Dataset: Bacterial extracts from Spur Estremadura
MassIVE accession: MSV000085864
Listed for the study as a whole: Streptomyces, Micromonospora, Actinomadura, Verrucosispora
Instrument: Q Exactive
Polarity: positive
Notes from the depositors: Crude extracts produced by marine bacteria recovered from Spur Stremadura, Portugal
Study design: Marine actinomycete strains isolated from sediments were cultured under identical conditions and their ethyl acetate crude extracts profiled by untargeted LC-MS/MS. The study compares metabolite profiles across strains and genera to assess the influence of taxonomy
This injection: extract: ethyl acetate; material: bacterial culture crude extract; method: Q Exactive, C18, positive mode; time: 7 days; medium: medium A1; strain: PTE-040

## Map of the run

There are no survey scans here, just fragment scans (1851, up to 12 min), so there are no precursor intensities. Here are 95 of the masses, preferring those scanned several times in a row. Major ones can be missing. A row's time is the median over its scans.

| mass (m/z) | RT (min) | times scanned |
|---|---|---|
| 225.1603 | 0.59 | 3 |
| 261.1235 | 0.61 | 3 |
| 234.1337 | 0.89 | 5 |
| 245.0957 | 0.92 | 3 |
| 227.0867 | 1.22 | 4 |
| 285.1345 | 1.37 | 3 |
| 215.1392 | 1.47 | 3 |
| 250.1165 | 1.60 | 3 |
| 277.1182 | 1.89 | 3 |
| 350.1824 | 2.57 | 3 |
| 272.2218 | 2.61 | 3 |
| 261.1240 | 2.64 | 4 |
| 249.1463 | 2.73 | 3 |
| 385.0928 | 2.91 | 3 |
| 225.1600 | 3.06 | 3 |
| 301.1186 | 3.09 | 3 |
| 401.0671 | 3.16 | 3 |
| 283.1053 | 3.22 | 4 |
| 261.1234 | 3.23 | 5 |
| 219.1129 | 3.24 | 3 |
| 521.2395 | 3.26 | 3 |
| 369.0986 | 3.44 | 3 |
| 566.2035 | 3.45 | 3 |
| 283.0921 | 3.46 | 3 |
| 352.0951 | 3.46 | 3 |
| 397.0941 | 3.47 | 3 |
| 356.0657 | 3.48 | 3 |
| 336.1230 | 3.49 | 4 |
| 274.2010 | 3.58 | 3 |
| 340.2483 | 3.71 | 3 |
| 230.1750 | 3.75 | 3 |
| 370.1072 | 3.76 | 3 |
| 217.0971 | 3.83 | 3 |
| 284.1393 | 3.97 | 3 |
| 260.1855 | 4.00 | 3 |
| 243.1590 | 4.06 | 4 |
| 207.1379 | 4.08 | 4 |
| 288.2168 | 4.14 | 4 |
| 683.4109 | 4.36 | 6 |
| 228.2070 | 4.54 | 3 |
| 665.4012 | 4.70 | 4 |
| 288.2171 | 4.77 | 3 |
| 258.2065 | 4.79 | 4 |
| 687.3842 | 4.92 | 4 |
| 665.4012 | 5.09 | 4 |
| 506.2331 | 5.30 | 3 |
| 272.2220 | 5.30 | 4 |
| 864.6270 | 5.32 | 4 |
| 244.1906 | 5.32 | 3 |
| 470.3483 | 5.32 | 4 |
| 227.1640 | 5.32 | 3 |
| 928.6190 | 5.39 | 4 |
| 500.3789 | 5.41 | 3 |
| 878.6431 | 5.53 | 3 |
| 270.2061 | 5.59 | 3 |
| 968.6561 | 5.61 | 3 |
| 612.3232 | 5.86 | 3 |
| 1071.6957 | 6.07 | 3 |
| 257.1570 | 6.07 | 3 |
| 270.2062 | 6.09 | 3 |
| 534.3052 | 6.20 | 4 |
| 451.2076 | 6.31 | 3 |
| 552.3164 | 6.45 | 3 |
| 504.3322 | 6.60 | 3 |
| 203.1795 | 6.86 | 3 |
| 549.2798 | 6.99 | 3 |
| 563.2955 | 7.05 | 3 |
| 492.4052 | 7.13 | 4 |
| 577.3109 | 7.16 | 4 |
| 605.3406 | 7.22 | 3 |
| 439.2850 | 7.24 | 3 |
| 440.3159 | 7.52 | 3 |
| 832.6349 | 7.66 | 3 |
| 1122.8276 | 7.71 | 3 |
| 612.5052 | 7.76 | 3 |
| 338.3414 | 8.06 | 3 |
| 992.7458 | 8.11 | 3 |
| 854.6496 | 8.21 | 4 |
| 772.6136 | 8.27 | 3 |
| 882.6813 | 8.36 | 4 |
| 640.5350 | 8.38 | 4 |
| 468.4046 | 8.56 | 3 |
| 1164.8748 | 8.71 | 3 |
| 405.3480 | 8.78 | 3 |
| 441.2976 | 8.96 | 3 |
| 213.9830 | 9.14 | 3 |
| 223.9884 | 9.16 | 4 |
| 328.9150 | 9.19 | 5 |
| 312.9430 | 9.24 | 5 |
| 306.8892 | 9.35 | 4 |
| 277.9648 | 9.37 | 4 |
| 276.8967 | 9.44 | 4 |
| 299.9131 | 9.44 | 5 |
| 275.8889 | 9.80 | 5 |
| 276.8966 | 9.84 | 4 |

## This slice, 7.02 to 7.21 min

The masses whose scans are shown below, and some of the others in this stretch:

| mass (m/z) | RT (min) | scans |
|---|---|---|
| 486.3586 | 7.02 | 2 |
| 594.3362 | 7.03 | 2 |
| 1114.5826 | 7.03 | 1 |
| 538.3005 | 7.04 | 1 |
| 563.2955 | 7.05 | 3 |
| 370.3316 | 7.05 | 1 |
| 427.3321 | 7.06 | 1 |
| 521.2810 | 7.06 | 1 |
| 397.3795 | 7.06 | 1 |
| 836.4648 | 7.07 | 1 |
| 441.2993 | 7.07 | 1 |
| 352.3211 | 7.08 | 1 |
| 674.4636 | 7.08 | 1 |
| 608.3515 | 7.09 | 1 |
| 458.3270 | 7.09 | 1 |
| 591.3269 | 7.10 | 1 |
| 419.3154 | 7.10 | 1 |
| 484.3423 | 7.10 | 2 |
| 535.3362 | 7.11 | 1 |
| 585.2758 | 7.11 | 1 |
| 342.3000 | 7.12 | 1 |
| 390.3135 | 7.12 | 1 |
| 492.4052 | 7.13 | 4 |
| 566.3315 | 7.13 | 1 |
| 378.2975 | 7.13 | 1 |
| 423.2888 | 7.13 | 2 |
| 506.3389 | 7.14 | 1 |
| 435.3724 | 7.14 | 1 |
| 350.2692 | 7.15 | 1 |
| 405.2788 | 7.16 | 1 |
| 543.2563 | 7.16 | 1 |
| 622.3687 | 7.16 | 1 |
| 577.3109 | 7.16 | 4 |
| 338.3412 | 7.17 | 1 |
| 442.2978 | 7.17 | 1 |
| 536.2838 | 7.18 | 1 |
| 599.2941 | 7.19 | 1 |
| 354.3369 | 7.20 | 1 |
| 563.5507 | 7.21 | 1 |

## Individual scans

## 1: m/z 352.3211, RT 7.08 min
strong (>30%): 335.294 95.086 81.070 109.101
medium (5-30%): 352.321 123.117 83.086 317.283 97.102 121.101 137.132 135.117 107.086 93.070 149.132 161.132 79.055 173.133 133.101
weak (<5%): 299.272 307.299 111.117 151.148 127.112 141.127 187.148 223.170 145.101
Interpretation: Ion formula C22H42NO2+; adduct and structure open.
Assigned peaks:
352.321: C22H42NO2+ precursor
335.294: C22H39O2+ (NH3 lost)
317.283: C22H37O+ (H2O + NH3 lost)
307.299: C21H39O+ (CH3NO lost)
173.133: C13H17+
161.132: C12H17+
151.148: C11H19+
149.132: C11H17+
137.132: C10H17+
135.117: C10H15+
133.101: C10H13+
127.112: C8H15O+
123.117: C9H15+
121.101: C9H13+
111.117: C8H15+
109.101: C8H13+
107.086: C8H11+
97.102: C7H13+
95.086: C7H11+
93.070: C7H9+
83.086: C6H11+
81.070: C6H9+
79.055: C6H7+

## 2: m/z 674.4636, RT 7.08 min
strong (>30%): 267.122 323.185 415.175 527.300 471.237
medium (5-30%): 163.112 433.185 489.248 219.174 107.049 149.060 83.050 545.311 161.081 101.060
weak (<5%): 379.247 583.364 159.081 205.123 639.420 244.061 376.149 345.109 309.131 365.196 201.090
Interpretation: Likely CC(C)(C)c1cc(CCC(=O)OCC(CO)(CO)COC(=O)CCc2cc(C(C)(C)C)c(O)c(C(C)(C)C)c2)cc(C(C)(C)C)c1O (C39H60O8, [M+NH4]+).
Candidates for C39H60O8 [M+NH4]+, with the chance of each:
CC(C)(C)c1cc(CCC(=O)OCC(CO)(CO)COC(=O)CCc2cc(C(C)(C)C)c(O)c(C(C)(C)C)c2)cc(C(C)(C)C)c1O (0.77)
not listed (0.23)
Assigned peaks:
545.311: C31H45O8+ (C8H19N lost)
489.248: C27H37O8+ (C12H27N lost)
433.185: C23H29O8+
379.247: C22H35O5+
323.185: C18H27O5+
267.122: C14H19O5+
219.174: C15H23O+ (*Cc1cc(C(C)(C)C)c(O)c(C(C)(C)C)c1)
163.112: C11H15O+
161.081: C7H13O4+
149.060: C9H9O2+
107.049: C7H7O+ hydroxybenzyl
101.060: C5H9O2+
83.050: C5H7O+

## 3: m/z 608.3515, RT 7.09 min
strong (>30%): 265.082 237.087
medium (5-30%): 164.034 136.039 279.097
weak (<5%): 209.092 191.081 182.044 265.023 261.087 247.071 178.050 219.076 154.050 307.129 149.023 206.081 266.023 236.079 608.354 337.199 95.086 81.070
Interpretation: Best ion formula, uncertain: C31H50N3O9+. A better scan would help confirm this.
Assigned peaks:
608.354: C31H50N3O9+ precursor
279.097: C13H15N2O5+
265.082: C12H13N2O5+
237.087: C11H13N2O4+
209.092: C10H13N2O3+
191.081: C10H11N2O2+
182.044: C8H8NO4+
164.034: C8H6NO3+
136.039: C7H6NO2+

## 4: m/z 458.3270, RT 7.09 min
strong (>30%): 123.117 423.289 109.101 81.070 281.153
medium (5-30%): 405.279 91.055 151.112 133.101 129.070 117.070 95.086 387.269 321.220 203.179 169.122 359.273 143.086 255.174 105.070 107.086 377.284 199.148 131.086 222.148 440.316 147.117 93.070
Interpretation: Ion formula C28H44NO4+; adduct and structure open.
Assigned peaks:
440.316: C28H42NO3+ (H2O lost)
423.289: C28H39O3+ (H2O + NH3 lost)
405.279: C28H37O2+ (2 H2O + NH3 lost)
387.269: C28H35O+
377.284: C27H37O+
359.273: C27H35+
255.174: C18H23O+
222.148: C13H20NO2+
203.179: C15H23+
199.148: C15H19+
169.122: C10H17O2+
151.112: C10H15O+
147.117: C11H15+
143.086: C11H11+
133.101: C10H13+
131.086: C10H11+
129.070: C10H9+
123.117: C9H15+
117.070: C9H9+
109.101: C8H13+
107.086: C8H11+
105.070: C8H9+
95.086: C7H11+
93.070: C7H9+
91.055: C7H7+
81.070: C6H9+

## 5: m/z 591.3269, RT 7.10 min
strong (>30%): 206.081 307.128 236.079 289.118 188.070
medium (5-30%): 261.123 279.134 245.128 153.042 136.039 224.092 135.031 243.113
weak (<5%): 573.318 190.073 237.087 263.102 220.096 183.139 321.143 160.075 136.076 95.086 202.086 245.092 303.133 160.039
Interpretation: Likely CCCC1CC(OC)CC(C)CC2CC(OC(=O)C=CCCc3coc(C=CCNC(=O)OC)n3)CC(CC(=O)O1)O2 (C31H46N2O9, [M+H]+). Likely class: Azoles.
Candidates for C31H46N2O9 [M+H]+, with the chance of each:
CCCC1CC(OC)CC(C)CC2CC(OC(=O)C=CCCc3coc(C=CCNC(=O)OC)n3)CC(CC(=O)O1)O2 (0.71)
not listed (0.29)
Assigned peaks:
307.128: C15H19N2O5+
289.118: C15H17N2O4+
279.134: C14H19N2O4+
261.123: C14H17N2O3+
245.128: C14H17N2O2+
243.113: C14H15N2O2+
236.079: C11H12N2O4+•
224.092: C11H14NO4+
206.081: C11H12NO3+
188.070: C11H10NO2+
136.039: C7H6NO2+

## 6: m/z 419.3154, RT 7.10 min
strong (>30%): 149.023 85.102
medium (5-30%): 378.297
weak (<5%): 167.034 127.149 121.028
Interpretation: C26H43O4+; most likely C26H42O4 as [M+H]+. No structure assigned. Likely class: Benzene and substituted derivatives.
Assigned peaks:
149.023: C8H5O3+
85.102: C6H13+

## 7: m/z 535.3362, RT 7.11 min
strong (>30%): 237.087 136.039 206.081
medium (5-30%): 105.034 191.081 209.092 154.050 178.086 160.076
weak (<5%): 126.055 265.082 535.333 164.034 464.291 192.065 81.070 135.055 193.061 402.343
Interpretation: Ion formula C29H47N2O7+; adduct and structure open.
Assigned peaks:
535.333: C29H47N2O7+ precursor
237.087: C11H13N2O4+
209.092: C10H13N2O3+
206.081: C11H12NO3+
191.081: C10H11N2O2+
178.086: C10H12NO2+
160.076: C10H10NO+
154.050: C7H8NO3+
136.039: C7H6NO2+
105.034: C7H5O+

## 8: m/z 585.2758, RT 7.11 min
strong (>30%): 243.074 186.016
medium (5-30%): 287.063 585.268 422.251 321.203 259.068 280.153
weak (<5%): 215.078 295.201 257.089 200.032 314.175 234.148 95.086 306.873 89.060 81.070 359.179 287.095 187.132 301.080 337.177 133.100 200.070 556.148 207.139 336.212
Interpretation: [M+Na]+ of C29H42N2O9; a weak lead is CCCCCCCC1C(=O)OC(C)C(NC(=O)c2cccc(NC=O)c2O)C(=O)OC(C)C1OC(=O)CC(C)C or something close to it. Likely class: Benzene and substituted derivatives.
Candidates for C29H42N2O9 [M+Na]+, with the chance of each:
CCCCCCCC1C(=O)OC(C)C(NC(=O)c2cccc(NC=O)c2O)C(=O)OC(C)C1OC(=O)CC(C)C (0.06)
Antimycin A15, CCCCCCC1C(=O)OC(C)C(NC(=O)c2cccc(NC=O)c2O)C(=O)OC(C)C1OC(=O)CCC(C)C (0.06)
CCCCCCC1C(=O)OC(C)C(NC(=O)c2cccc(NC=O)c2O)C(=O)OC(C)C1OC(=O)CCCCC (0.04)
not listed (0.84)
Assigned peaks:
422.251: C21H37NNaO6+ (C8H5NO3 lost)
295.201: C16H27N2O3+
287.063: C12H12N2NaO5+
280.153: C15H22NO4+
259.068: C11H12N2NaO4+
257.089: C12H14N2NaO3+
243.074: C11H12N2NaO3+
215.078: C10H12N2NaO2+
186.016: C8H5NNaO3+

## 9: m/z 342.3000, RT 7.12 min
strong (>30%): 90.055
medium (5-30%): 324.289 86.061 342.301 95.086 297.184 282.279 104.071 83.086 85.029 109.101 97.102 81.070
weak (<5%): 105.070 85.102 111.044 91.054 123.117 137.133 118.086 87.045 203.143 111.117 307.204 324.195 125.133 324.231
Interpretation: C20H40NO3+; most likely C20H39NO3 as [M+H]+. No structure assigned.
Assigned peaks:
342.301: C20H40NO3+ precursor
324.289: C20H38NO2+ (H2O lost)
282.279: C18H36NO+ (C2H4O2 lost)
109.101: C8H13+
105.070: C8H9+
104.071: C4H10NO2+
97.102: C7H13+
95.086: C7H11+
90.055: C3H8NO2+
86.061: C4H8NO+
85.102: C6H13+
85.029: C4H5O2+
83.086: C6H11+
81.070: C6H9+

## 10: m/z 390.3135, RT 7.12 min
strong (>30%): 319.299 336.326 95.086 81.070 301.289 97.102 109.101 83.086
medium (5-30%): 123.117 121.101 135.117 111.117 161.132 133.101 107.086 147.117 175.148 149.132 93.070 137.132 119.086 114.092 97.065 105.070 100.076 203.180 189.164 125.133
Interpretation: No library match. No formula scored well. Fragments with one fitting formula: 161.132 C12H17+, 149.132 C11H17+, 147.117 C11H15+, 137.132 C10H17+, 135.117 C10H15+, 133.101 C10H13+, 125.133 C9H17+, 123.117 C9H15+, 121.101 C9H13+, 119.086 C9H11+, 114.092 C6H12NO+, 111.117 C8H15+, 109.101 C8H13+, 107.086 C8H11+, 105.070 C8H9+, 100.076 C5H10NO+, 97.102 C7H13+, 97.065 C6H9O+, 95.086 C7H11+, 93.070 C7H9+, 83.086 C6H11+, 81.070 C6H9+.

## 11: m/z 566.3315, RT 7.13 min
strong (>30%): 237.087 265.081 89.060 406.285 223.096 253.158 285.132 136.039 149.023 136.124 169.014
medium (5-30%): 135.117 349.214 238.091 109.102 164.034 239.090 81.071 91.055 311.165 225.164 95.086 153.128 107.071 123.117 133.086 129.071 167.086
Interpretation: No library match. No formula scored well. Fragments with one fitting formula: 167.086 C13H11+, 153.128 C10H17O+, 135.117 C10H15+, 133.086 C6H13O3+, 123.117 C9H15+, 109.102 C8H13+, 91.055 C7H7+, 89.060 C4H9O2+.

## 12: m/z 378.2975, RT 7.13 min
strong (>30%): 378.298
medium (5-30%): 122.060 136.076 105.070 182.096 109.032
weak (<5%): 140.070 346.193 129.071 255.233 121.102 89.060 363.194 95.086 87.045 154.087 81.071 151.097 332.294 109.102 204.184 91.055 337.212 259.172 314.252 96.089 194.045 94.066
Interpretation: C21H41NNaO3+; most likely C21H41NO3 as [M+Na]+. No structure assigned. This ion alone may not settle the call.
Assigned peaks:
378.298: C21H41NNaO3+ precursor
332.294: C20H39NNaO+ (CH2O2 lost)
255.233: C16H31O2+ (C5H10NNaO lost)
154.087: C8H12NO2+
140.070: C7H10NO2+
136.076: C8H10NO+
129.071: C10H9+
122.060: C7H8NO+
121.102: C9H13+
109.102: C8H13+
105.070: C8H9+
95.086: C7H11+
91.055: C7H7+
87.045: C4H7O2+
81.071: C6H9+

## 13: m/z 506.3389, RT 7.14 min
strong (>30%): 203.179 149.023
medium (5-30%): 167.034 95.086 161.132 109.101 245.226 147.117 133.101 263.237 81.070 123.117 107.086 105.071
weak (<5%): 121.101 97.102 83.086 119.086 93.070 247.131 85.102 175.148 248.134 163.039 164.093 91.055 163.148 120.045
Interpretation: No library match. Ranked ion formulas (unconfirmed): C29H49NO4P+, score 0.20. Fragments with one fitting formula: 161.132 C12H17+, 147.117 C11H15+, 133.101 C10H13+, 123.117 C9H15+, 109.101 C8H13+, 107.086 C8H11+, 95.086 C7H11+.

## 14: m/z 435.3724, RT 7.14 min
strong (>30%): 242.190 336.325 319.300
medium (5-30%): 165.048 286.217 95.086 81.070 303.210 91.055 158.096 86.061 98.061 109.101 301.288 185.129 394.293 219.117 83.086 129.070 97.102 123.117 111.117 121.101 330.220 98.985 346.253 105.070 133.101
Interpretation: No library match. No formula scored well. Fragments with one fitting formula: 158.096 C11H12N+, 133.101 C10H13+, 129.070 C10H9+, 123.117 C9H15+, 121.101 C9H13+, 111.117 C8H15+, 109.101 C8H13+, 105.070 C8H9+, 98.061 C5H8NO+, 97.102 C7H13+, 95.086 C7H11+, 91.055 C7H7+, 86.061 C4H8NO+, 83.086 C6H11+, 81.070 C6H9+.

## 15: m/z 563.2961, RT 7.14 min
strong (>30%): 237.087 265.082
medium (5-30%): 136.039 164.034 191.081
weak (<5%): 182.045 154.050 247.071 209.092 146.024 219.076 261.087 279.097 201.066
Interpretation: Comes out with scan 8, and together they fit one molecule, C29H42N2O9, as [M+Na]+ there and [M+H]+ here. [M+H]+ of C29H42N2O9; a weak lead is CCCCCCCC1C(=O)OC(C)C(NC(=O)c2cccc(NC=O)c2O)C(=O)OC(C)C1OC(=O)CC(C)C or something close to it. Likely class: Benzene and substituted derivatives.
Candidates for C29H42N2O9 [M+H]+, with the chance of each:
CCCCCCCC1C(=O)OC(C)C(NC(=O)c2cccc(NC=O)c2O)C(=O)OC(C)C1OC(=O)CC(C)C (0.19)
not listed (0.81)
Assigned peaks:
265.082: C12H13N2O5+
237.087: C11H13N2O4+
191.081: C10H11N2O2+
164.034: C8H6NO3+
136.039: C7H6NO2+

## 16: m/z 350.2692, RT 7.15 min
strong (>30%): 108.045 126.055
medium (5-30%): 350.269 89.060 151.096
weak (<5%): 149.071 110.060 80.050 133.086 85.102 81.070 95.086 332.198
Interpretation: C21H36NO3+; most likely C21H35NO3 as [M+H]+. No structure assigned.
Candidates for C21H35NO3 [M+H]+, with the chance of each:
N-(3,4-dihydroxyphenyl)-13-methyltetradecanamide, CC(C)CCCCCCCCCCCC(=O)Nc1ccc(O)c(O)c1 (0.12)
not listed (0.88)
Assigned peaks:
350.269: C21H36NO3+ precursor
126.055: C6H8NO2+
108.045: C6H6NO+

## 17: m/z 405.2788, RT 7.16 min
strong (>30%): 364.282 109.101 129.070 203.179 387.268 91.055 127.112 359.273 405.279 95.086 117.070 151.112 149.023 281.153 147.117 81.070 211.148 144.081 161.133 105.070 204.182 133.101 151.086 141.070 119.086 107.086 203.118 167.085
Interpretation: Ion formula C28H37O2+; adduct and structure open. This ion alone may not settle the call.
Assigned peaks:
405.279: C28H37O2+ precursor
387.268: C28H35O+ (H2O lost)
359.273: C27H35+ (CH2O2 lost)
281.153: C19H21O2+ (C9H16 lost)
211.148: C16H19+ (C12H18O2 lost)
203.179: C15H23+
167.085: C13H11+
161.133: C12H17+
151.112: C10H15O+
147.117: C11H15+
141.070: C11H9+
133.101: C10H13+
129.070: C10H9+
127.112: C8H15O+
119.086: C9H11+
117.070: C9H9+
109.101: C8H13+
107.086: C8H11+
105.070: C8H9+
95.086: C7H11+
91.055: C7H7+
81.070: C6H9+

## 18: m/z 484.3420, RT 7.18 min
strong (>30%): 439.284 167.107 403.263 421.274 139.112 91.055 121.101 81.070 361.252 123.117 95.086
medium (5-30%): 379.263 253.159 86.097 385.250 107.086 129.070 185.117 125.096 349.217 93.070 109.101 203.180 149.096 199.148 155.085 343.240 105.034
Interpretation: Best ion formula, uncertain: C30H46NO4+.
Assigned peaks:
439.284: C28H39O4+ (C2H7N lost)
421.274: C28H37O3+
403.263: C28H35O2+
379.263: C26H35O2+ (C4H11NO2 lost)
253.159: C18H21O+
203.180: C15H23+
199.148: C15H19+
185.117: C10H17O3+
167.107: C10H15O2+
155.085: C12H11+
149.096: C10H13O+
139.112: C9H15O+
129.070: C10H9+
125.096: C8H13O+
123.117: C9H15+
121.101: C9H13+
109.101: C8H13+
107.086: C8H11+
105.034: C7H5O+
95.086: C7H11+
93.070: C7H9+
91.055: C7H7+
86.097: C5H12N+
81.070: C6H9+

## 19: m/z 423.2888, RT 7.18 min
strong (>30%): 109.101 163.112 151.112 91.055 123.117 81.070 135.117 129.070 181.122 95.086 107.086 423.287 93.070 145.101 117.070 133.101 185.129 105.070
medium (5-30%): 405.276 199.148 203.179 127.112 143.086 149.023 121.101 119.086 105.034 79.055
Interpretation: Ion formula C28H39O3+; adduct and structure open.
Assigned peaks:
423.287: C28H39O3+ precursor
203.179: C15H23+
199.148: C15H19+
181.122: C11H17O2+
163.112: C11H15O+
151.112: C10H15O+
149.023: C8H5O3+
145.101: C11H13+
143.086: C11H11+
135.117: C10H15+
133.101: C10H13+
129.070: C10H9+
127.112: C8H15O+
123.117: C9H15+
121.101: C9H13+
119.086: C9H11+
117.070: C9H9+
109.101: C8H13+
107.086: C8H11+
105.070: C8H9+
105.034: C7H5O+
95.086: C7H11+
93.070: C7H9+
91.055: C7H7+
81.070: C6H9+
79.055: C6H7+

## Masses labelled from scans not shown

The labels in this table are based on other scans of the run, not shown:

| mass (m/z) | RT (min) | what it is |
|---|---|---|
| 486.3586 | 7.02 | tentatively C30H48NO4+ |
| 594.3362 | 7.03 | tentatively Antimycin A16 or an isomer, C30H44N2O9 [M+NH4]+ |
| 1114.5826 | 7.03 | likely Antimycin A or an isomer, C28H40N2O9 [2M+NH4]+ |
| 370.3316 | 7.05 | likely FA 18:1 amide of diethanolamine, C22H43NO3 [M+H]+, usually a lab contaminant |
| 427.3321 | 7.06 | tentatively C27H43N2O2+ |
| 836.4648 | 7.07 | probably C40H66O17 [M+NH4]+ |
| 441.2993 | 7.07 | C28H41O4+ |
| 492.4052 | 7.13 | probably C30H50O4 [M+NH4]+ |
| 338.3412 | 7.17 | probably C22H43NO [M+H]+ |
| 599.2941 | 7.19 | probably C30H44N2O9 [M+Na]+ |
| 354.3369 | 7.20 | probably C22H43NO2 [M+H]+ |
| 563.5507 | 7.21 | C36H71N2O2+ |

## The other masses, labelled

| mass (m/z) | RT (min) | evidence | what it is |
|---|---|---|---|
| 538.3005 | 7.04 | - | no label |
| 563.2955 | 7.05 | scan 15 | tentatively CCCCCCCC1C(=O)OC(C)C(NC(=O)c2cccc(NC=O)c2O)C(=O)OC(C)C1OC(=O)CC(C)C or an isomer, C29H42N2O9 [M+H]+ |
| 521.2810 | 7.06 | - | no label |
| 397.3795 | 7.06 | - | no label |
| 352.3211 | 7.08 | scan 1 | C22H42NO2+ |
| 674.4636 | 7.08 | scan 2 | likely CC(C)(C)c1cc(CCC(=O)OCC(CO)(CO)COC(=O)CCc2cc(C(C)(C)C)c(O)c(C(C)(C)C)c2)cc(C(C)(C)C)c1O, C39H60O8 [M+NH4]+, usually a lab contaminant |
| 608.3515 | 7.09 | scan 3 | tentatively C31H50N3O9+ |
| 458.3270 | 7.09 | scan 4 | C28H44NO4+ |
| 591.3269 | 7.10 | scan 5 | likely CCCC1CC(OC)CC(C)CC2CC(OC(=O)C=CCCc3coc(C=CCNC(=O)OC)n3)CC(CC(=O)O1)O2, C31H46N2O9 [M+H]+ |
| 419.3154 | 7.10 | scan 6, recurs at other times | probably C26H42O4 [M+H]+ (perhaps background, or a peak's tail) |
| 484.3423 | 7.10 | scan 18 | tentatively C30H46NO4+ |
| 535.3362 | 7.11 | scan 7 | C29H47N2O7+ |
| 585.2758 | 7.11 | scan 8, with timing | probably [M+Na]+ of the molecule that gives 563.2955 (C29H42N2O9) |
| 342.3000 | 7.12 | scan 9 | probably C20H39NO3 [M+H]+ |
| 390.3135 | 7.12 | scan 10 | no label |
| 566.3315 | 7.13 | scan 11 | no label |
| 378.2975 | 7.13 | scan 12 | probably C21H41NO3 [M+Na]+ |
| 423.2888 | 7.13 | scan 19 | C28H39O3+ |
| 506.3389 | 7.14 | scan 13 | no label |
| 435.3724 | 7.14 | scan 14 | no label |
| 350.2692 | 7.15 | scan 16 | probably C21H35NO3 [M+H]+ |
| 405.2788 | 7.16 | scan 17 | probably C28H37O2+ |
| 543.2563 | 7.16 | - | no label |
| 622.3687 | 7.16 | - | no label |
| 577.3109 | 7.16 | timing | probably [M+H]+ of the molecule that gives 599.2941 (C30H44N2O9) |
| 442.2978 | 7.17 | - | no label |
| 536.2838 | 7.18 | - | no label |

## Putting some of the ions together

- At 7.05 min, 2 masses probably come from one molecule, tentatively CCCCCCCC1C(=O)OC(C)C(NC(=O)c2cccc(NC=O)c2O)C(=O)OC(C)C1OC(=O)CC(C)C or an isomer (C29H42N2O9): 563.2955 [M+H]+ and 585.2758 [M+Na]+.
- At 7.19 min, 2 masses probably come from one molecule, C30H44N2O9: 599.2941 [M+Na]+ and 577.3109 [M+H]+.